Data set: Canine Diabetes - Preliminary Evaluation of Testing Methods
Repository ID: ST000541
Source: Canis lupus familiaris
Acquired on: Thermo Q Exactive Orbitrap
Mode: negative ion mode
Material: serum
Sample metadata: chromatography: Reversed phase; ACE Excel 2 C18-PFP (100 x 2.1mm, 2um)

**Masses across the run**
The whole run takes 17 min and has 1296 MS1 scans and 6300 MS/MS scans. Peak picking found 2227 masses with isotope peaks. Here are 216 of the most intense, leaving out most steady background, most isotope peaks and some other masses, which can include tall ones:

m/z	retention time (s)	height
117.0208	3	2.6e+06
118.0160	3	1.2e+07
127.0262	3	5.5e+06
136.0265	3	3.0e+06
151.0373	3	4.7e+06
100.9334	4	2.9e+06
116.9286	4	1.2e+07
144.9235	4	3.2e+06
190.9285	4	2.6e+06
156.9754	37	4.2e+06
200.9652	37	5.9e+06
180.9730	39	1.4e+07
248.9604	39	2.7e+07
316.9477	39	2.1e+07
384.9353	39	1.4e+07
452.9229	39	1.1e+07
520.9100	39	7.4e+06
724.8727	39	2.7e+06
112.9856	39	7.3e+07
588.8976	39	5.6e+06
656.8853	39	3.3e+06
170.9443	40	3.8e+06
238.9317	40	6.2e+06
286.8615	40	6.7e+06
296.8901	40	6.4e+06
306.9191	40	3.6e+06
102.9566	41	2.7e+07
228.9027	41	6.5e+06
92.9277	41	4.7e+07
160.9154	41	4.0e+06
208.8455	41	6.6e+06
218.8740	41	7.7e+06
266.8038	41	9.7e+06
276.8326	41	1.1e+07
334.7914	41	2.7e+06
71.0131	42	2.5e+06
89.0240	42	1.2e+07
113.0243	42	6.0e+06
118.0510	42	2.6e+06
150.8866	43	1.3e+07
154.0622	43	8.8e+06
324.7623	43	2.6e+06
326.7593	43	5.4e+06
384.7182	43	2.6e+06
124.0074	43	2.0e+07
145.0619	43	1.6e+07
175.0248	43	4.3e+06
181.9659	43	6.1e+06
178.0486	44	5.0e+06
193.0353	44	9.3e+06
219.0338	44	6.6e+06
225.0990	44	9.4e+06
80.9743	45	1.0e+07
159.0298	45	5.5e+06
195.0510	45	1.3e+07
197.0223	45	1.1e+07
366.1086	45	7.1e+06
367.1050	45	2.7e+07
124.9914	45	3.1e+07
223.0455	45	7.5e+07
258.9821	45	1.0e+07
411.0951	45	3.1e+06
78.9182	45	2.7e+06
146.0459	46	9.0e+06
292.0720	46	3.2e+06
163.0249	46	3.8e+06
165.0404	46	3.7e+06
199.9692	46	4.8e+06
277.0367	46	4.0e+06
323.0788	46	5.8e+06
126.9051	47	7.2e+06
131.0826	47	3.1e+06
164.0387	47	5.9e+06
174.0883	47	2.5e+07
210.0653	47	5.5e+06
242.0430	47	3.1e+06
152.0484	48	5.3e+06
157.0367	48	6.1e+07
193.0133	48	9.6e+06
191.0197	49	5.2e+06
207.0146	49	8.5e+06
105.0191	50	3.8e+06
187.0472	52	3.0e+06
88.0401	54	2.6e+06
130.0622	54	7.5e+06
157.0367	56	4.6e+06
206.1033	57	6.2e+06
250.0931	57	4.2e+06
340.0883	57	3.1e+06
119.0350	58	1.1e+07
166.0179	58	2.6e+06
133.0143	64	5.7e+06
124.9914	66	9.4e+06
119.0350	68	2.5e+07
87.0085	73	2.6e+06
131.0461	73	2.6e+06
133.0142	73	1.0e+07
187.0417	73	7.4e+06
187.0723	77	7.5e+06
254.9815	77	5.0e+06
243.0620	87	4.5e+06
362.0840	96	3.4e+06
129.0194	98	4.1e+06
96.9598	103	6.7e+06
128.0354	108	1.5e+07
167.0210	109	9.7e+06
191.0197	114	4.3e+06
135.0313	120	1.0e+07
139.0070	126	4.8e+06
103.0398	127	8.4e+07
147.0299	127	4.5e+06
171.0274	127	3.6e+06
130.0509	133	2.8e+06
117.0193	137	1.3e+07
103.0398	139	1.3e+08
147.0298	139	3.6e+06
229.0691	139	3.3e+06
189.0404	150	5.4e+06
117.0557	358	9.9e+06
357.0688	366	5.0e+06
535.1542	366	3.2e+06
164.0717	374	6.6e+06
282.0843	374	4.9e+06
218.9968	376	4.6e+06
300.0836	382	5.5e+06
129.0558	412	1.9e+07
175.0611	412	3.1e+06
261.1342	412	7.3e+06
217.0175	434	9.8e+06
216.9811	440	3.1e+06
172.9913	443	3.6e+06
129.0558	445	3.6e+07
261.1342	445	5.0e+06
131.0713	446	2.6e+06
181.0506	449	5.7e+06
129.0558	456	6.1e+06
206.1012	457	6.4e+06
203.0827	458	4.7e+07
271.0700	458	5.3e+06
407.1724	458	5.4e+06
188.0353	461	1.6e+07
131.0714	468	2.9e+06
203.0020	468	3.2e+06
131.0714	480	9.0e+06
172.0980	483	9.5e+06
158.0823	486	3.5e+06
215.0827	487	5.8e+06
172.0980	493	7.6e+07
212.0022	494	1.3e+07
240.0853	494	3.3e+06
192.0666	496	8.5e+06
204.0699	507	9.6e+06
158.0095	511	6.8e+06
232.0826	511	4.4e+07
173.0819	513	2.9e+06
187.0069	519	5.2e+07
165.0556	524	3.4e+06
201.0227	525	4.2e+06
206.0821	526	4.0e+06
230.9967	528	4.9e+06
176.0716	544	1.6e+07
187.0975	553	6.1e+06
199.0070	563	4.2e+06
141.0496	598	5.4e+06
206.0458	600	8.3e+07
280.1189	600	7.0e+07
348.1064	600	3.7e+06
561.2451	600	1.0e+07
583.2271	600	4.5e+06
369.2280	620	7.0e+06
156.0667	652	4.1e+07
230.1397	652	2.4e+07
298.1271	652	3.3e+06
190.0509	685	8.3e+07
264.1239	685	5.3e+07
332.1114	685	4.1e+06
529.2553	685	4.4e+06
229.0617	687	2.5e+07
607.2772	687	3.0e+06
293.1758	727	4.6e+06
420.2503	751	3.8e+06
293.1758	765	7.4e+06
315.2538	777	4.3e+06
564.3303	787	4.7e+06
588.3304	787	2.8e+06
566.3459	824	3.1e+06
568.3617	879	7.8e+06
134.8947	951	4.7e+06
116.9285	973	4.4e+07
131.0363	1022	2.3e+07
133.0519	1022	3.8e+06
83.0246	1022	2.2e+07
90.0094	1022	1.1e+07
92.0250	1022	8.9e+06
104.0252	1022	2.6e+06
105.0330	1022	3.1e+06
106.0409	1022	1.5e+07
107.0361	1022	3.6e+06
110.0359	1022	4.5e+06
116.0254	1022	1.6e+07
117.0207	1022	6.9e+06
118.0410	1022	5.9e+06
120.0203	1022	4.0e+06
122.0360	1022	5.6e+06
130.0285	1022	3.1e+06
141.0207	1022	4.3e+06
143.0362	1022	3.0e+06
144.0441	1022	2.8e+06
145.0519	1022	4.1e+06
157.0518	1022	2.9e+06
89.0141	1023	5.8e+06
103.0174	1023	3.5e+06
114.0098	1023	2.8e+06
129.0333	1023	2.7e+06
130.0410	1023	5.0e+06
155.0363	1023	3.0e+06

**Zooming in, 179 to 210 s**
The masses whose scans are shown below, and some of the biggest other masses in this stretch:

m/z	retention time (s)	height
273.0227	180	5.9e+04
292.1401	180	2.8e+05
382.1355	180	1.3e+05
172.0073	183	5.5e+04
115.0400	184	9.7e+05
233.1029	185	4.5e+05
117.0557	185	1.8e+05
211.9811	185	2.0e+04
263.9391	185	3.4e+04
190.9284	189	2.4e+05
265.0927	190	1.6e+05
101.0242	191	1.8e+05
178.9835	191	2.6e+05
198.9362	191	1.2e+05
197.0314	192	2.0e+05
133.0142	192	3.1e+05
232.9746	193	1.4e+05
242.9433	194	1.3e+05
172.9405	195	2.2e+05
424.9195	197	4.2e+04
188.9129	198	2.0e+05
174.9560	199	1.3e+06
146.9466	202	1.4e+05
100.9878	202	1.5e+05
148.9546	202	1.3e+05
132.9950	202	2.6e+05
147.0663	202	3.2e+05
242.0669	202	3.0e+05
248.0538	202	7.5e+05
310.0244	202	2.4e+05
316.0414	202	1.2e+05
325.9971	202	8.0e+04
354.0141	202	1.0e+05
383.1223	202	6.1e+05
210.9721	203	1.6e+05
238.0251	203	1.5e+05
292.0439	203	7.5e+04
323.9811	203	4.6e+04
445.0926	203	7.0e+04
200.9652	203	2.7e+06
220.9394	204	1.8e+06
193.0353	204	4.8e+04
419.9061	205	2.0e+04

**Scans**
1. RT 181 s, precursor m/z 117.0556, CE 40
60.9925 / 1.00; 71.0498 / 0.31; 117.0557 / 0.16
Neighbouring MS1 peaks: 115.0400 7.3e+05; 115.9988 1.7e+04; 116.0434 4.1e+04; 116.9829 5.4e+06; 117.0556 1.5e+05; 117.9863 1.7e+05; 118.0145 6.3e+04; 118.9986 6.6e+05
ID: The ion is C5H9O3-.
Annotated peaks:
- 60.9925 CHO3- loss of C4H8
- 71.0498 C4H7O- loss of CH2O2
- 117.0557 C5H9O3- precursor

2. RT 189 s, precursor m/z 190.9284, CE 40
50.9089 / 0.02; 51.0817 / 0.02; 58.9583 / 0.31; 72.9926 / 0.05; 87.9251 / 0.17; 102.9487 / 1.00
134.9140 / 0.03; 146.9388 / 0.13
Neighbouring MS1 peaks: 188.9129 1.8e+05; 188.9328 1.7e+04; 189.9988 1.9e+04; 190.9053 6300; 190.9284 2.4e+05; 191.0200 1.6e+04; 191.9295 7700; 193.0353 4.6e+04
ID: Reads as inorganic or metal-containing ion.

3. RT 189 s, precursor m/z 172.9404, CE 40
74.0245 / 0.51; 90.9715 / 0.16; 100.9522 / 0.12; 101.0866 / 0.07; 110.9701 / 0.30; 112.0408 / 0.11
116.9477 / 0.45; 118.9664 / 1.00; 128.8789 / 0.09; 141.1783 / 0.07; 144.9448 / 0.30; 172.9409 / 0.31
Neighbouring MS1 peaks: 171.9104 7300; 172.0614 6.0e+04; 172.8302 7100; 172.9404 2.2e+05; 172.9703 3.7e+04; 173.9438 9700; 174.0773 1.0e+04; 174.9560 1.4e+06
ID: Reads as inorganic or metal-containing ion.

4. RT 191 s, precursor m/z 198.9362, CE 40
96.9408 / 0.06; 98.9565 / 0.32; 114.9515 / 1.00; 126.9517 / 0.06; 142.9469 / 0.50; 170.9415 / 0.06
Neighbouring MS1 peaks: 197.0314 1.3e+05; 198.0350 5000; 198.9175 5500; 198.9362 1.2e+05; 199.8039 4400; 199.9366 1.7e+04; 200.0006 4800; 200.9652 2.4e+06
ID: Reads as inorganic or metal-containing ion.

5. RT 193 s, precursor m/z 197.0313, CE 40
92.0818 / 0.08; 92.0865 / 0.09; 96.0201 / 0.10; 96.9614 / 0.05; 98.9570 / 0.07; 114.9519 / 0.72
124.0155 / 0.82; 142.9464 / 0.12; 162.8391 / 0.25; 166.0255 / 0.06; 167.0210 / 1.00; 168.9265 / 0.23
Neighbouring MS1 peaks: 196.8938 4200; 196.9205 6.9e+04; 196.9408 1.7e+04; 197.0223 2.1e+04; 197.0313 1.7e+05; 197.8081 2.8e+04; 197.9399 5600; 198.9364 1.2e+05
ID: Tentative composition C6H5N4O4-.
Annotated peaks:
- 96.0201 C3H2N3O-
- 124.0155 C4H2N3O2- loss of C2H3NO2
- 167.0210 C5H3N4O3- loss of CH2O

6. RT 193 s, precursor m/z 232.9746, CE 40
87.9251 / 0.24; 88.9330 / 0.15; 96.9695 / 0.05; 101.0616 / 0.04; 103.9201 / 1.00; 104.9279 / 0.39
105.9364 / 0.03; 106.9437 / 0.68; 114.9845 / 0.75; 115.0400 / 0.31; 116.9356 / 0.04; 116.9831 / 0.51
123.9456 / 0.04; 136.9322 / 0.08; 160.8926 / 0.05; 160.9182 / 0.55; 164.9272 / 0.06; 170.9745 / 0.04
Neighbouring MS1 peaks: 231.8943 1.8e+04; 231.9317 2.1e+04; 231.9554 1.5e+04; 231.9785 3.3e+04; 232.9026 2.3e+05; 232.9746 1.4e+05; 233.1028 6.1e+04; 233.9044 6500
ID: Reads as inorganic or metal-containing ion. The spectrum may be mixed.

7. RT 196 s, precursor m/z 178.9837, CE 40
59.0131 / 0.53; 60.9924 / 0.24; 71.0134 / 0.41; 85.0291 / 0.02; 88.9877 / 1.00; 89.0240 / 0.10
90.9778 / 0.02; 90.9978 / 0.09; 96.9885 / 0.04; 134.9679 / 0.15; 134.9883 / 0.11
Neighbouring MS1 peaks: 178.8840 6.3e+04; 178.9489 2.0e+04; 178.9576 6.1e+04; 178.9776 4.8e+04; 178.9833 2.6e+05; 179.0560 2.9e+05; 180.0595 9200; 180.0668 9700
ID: Possibly a dimer of the ion at 88.9877. The spectrum may be mixed.

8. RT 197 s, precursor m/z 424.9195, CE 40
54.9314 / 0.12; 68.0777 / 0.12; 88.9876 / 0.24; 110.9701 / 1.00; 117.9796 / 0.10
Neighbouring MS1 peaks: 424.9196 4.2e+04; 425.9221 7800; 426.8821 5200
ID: Reads as inorganic or metal-containing ion.

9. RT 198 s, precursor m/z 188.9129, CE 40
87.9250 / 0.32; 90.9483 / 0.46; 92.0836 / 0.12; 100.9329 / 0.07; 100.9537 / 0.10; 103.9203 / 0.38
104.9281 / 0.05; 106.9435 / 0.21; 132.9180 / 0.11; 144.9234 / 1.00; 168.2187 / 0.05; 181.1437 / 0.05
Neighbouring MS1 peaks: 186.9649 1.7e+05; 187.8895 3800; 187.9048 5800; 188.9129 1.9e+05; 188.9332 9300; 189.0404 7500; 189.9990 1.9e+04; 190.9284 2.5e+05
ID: Reads as inorganic or metal-containing ion.

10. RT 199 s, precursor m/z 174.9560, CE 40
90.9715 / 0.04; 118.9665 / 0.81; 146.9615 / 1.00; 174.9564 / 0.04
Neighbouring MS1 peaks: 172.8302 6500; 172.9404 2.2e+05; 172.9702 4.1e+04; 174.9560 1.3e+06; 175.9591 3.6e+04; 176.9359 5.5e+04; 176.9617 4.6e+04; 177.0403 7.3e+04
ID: Probably not a sample metabolite as such: calcium adduct ion, CaC3H3O6-.

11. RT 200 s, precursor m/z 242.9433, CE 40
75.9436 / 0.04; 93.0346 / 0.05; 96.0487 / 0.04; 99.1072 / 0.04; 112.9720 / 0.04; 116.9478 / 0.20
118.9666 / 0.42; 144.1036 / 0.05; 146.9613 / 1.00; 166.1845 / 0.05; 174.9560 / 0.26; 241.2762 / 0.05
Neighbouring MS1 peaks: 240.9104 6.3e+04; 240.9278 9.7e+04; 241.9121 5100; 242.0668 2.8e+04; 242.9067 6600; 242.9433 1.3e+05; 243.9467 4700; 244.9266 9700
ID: Reads as inorganic or metal-containing ion.

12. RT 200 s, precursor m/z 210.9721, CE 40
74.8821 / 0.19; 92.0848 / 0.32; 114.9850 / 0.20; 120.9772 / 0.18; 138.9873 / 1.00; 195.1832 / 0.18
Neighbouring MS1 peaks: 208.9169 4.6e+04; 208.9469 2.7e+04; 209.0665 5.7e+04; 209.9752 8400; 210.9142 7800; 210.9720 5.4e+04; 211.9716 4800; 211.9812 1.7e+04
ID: Reads as inorganic or metal-containing ion.

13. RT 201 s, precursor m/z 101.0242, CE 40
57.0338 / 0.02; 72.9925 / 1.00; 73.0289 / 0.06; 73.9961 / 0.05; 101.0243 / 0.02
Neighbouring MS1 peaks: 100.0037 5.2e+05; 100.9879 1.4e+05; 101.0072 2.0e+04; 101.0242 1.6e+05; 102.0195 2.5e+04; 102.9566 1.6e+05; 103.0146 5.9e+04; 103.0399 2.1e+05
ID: Tentative composition C4H5O3-. The spectrum may be mixed.
Annotated peaks:
- 72.9925 C2HO3- loss of C2H4
- 73.0289 C3H5O2- loss of CO
- 101.0243 C4H5O3- precursor

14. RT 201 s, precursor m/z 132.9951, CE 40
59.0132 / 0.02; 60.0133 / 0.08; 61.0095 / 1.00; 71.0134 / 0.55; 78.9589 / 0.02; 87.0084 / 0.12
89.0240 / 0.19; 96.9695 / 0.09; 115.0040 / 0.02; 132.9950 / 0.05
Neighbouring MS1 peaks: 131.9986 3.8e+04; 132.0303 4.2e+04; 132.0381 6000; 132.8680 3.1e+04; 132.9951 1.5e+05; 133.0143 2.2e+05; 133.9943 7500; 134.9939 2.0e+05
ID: Unknown. The spectrum may be mixed.

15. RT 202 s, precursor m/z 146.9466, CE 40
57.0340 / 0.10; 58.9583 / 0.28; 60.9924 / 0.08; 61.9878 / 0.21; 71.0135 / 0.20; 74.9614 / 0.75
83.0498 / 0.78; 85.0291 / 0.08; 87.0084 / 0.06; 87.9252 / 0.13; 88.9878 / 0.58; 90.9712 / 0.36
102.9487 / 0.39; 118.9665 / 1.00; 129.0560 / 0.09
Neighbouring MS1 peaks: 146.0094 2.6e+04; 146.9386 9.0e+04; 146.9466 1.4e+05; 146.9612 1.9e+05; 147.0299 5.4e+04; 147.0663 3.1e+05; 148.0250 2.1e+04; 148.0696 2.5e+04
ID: Reads as inorganic or metal-containing ion. The spectrum may be mixed.

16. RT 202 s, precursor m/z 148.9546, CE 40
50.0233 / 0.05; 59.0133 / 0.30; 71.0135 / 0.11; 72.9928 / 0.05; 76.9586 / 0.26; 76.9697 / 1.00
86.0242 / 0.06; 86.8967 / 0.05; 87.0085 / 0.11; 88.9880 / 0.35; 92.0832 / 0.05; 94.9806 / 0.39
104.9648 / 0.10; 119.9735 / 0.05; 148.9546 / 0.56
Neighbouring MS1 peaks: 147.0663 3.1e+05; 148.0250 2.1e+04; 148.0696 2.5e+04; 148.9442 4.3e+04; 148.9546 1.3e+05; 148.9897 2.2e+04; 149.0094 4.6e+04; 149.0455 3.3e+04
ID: Reads as inorganic or metal-containing ion. The spectrum may be mixed.

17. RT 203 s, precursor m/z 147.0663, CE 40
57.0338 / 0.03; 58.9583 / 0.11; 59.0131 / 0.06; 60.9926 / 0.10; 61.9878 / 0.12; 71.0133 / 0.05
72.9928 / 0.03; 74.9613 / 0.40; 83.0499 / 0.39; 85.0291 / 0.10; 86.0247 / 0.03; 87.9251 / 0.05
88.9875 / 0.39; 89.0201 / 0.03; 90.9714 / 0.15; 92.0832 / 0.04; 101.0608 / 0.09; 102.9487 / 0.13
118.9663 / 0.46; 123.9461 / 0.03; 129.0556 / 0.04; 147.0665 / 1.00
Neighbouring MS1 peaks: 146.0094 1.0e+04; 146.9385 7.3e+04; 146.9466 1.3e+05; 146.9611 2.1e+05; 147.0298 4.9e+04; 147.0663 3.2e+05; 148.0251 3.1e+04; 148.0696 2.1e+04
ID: The ion is C6H11O4-. The spectrum may be mixed.

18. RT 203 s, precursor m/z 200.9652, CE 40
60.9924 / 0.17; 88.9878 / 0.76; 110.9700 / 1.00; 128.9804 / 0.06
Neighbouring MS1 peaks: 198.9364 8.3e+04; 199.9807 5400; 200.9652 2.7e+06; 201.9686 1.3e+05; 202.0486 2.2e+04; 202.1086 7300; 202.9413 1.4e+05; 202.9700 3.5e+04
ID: Reads as inorganic or metal-containing ion.

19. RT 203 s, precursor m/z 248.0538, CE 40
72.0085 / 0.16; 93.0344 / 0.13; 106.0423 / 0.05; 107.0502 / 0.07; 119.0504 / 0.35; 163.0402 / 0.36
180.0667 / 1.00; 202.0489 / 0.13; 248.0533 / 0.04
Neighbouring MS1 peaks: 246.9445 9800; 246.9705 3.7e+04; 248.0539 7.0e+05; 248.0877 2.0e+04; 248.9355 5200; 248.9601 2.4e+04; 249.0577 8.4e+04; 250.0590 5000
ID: The ion is C10H11NNaO5-. This ion alone may not settle the call.
Annotated peaks:
- 72.0085 C2H2NO2-
- 93.0344 C6H5O-
- 107.0502 C7H7O-
- 119.0504 C8H7O-
- 163.0402 C9H7O3- loss of CH4NNaO2
- 180.0667 C9H10NO3- loss of CHNaO2
- 202.0489 C9H9NNaO3- loss of CH2O2
- 248.0533 C10H11NNaO5- precursor

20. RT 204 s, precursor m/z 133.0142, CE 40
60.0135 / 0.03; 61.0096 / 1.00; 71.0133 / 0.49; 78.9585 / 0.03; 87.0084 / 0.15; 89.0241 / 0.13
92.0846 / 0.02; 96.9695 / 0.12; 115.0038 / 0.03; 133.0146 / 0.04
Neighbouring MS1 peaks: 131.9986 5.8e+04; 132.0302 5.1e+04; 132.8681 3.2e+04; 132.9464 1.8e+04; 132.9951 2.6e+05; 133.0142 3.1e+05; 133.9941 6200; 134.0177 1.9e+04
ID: The ion is C4H5O5-. Much of the strong signal is not assigned to this ion. The spectrum may be mixed.

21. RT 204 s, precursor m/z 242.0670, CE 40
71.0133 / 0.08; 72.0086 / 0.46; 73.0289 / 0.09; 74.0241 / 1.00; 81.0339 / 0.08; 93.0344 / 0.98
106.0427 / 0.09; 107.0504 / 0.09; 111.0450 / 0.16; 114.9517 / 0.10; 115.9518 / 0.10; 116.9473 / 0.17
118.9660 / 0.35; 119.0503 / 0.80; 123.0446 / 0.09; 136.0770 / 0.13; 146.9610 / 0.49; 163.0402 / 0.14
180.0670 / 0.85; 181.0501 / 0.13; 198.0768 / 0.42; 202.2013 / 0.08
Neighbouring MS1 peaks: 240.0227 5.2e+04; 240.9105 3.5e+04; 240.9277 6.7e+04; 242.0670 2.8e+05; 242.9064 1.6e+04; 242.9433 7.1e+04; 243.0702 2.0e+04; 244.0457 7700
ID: The ion is C10H12NO6-.
Annotated peaks:
- 71.0133 C3H3O2-
- 72.0086 C2H2NO2-
- 73.0289 C3H5O2-
- 74.0241 C2H4NO2-
- 81.0339 C5H5O-
- 93.0344 C6H5O-
- 107.0504 C7H7O-
- 111.0450 C6H7O2-
- 119.0503 C8H7O-
- 123.0446 C7H7O2-
- 136.0770 C8H10NO-
- 163.0402 C9H7O3- loss of CH5NO3
- 180.0670 C9H10NO3- loss of CH2O3
- 181.0501 C9H9O4- loss of CH3NO2
- 198.0768 C9H12NO4- loss of CO2

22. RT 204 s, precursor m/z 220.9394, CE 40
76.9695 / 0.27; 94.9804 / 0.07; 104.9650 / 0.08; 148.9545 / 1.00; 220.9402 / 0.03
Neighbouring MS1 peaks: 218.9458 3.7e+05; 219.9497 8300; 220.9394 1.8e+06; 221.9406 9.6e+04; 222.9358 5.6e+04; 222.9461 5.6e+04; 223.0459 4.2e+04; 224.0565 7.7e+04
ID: Reads as inorganic or metal-containing ion.

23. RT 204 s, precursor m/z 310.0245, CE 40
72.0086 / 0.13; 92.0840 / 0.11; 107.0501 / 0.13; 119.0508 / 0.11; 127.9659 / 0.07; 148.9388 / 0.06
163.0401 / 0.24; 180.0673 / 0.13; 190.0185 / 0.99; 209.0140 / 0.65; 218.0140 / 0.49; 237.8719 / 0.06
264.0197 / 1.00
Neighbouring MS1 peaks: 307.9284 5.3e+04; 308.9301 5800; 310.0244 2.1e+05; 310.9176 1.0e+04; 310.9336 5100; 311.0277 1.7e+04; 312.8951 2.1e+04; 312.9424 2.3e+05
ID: Neutral losses: CH2O2 to 264.0197.

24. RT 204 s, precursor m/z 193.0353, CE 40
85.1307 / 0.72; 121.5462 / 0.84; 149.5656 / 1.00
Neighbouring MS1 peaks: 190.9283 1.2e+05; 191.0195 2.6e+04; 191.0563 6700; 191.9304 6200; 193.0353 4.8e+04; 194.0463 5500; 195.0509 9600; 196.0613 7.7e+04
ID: Tentative composition C6H9O7-. This ion alone may not settle the call. Much of the strong signal is not assigned to this ion.

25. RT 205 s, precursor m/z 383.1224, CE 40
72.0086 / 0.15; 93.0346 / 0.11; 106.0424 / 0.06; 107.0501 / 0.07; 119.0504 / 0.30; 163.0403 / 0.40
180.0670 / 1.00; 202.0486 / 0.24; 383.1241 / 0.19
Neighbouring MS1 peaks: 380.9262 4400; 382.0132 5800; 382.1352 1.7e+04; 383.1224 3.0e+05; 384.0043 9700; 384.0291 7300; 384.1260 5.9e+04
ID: C9H11NO3, seen as [2M+Na-2H]-. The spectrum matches Tyrosine, NC(Cc1ccc(O)cc1)C(=O)O (MSI level 2). A positional isomer or stereoisomer could give the same spectrum.
Annotated peaks:
- 72.0086 C2H2NO2-
- 93.0346 C6H5O- from *c1ccc(O)cc1
- 119.0504 C8H7O-
- 163.0403 C9H7O3- from *C(Cc1ccc(O)cc1)C(=O)O
- 180.0670 C9H10NO3-
- 202.0486 C9H9NNaO3-
- 383.1241 C18H20N2NaO6- precursor

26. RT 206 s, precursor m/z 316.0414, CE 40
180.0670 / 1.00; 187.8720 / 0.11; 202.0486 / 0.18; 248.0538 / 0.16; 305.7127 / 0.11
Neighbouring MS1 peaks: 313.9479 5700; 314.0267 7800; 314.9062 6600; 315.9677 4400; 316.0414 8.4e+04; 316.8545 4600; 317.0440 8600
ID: Ranked ion formulas (unconfirmed): C10H10N3O9-, score 0.13.

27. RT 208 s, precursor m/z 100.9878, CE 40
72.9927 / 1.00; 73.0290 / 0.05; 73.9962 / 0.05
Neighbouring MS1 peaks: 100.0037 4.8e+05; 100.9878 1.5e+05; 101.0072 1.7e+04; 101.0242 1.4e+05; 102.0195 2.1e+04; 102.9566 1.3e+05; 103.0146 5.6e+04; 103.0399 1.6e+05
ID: Likely formula C3H2O4 ([M-H]-, ion C3HO4-).
Structure candidates, most likely first:
- 0.13 4-hydroxyoxetane-2,3-dione, O=C1OC(O)C1=O as [M-H]-
- 0.09 2,3-Dioxopropanoic acid, O=CC(=O)C(=O)O as [M-H]-
- 0.06 2,5,6-trioxatricyclo[2.1.1.01,4]hexan-3-ol, OC1OC23OC12O3 as [M-H]-
- 0.04 formyl 2-oxoacetate, O=COC(=O)C=O as [M-H]-
- 0.03 Tartronic acid, O=C(O)C(O)C(=O)O as [M-H-H2O]-
- 0.65 not listed
Annotated peaks:
- 72.9927 C2HO3- loss of CO

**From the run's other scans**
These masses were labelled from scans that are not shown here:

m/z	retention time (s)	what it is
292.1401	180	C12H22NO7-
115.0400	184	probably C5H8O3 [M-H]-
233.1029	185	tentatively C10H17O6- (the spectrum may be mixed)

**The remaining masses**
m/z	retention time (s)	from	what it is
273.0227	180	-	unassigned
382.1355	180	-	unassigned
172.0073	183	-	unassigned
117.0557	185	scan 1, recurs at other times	C5H9O3- (perhaps background, or a peak's tail)
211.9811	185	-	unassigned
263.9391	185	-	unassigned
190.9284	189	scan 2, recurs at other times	probably an inorganic or metal-containing ion (perhaps background, or a peak's tail)
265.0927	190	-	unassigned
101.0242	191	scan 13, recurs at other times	tentatively C4H5O3- (the spectrum may be mixed) (perhaps background, or a peak's tail)
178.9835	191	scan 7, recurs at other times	unassigned (perhaps background, or a peak's tail)
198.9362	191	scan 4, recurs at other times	probably an inorganic or metal-containing ion (perhaps background, or a peak's tail)
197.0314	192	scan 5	tentatively C6H5N4O4-
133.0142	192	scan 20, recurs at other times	probably C4H5O5- (the spectrum may be mixed) (perhaps background, or a peak's tail)
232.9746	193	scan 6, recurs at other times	probably an inorganic or metal-containing ion (perhaps background, or a peak's tail)
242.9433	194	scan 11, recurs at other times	probably an inorganic or metal-containing ion (perhaps background, or a peak's tail)
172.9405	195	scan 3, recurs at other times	probably an inorganic or metal-containing ion (perhaps background, or a peak's tail)
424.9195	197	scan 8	probably an inorganic or metal-containing ion
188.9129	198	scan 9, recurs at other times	probably an inorganic or metal-containing ion (perhaps background, or a peak's tail)
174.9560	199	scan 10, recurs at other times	probably a calcium adduct ion (perhaps background, or a peak's tail)
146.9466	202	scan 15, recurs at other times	probably an inorganic or metal-containing ion (perhaps background, or a peak's tail)
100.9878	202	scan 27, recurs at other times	probably C3H2O4 [M-H]- (perhaps background, or a peak's tail)
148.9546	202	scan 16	probably an inorganic or metal-containing ion
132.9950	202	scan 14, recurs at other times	unassigned (perhaps background, or a peak's tail)
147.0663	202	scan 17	probably C6H11O4- (the spectrum may be mixed)
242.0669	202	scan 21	C10H12NO6-
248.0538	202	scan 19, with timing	probably [M-H+HCOONa]- of the molecule that gives 383.1223 (putatively Tyrosine)
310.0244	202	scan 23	unassigned
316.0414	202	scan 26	unassigned
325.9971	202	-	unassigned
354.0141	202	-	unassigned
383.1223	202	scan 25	putatively Tyrosine, C9H11NO3 [2M+Na-2H]-
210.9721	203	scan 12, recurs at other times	probably an inorganic or metal-containing ion (perhaps background, or a peak's tail)
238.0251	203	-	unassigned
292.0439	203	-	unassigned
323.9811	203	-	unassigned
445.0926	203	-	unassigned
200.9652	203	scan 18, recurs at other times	probably an inorganic or metal-containing ion (perhaps background, or a peak's tail)
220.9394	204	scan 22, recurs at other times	probably an inorganic or metal-containing ion (perhaps background, or a peak's tail)
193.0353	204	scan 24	tentatively C6H9O7- (the spectrum may be mixed)
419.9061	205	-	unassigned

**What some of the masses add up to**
- At 202 s, 2 masses probably come from one molecule, putatively Tyrosine (C9H11NO3): 383.1223 [2M+Na-2H]- and 248.0538 [M-H+HCOONa]-.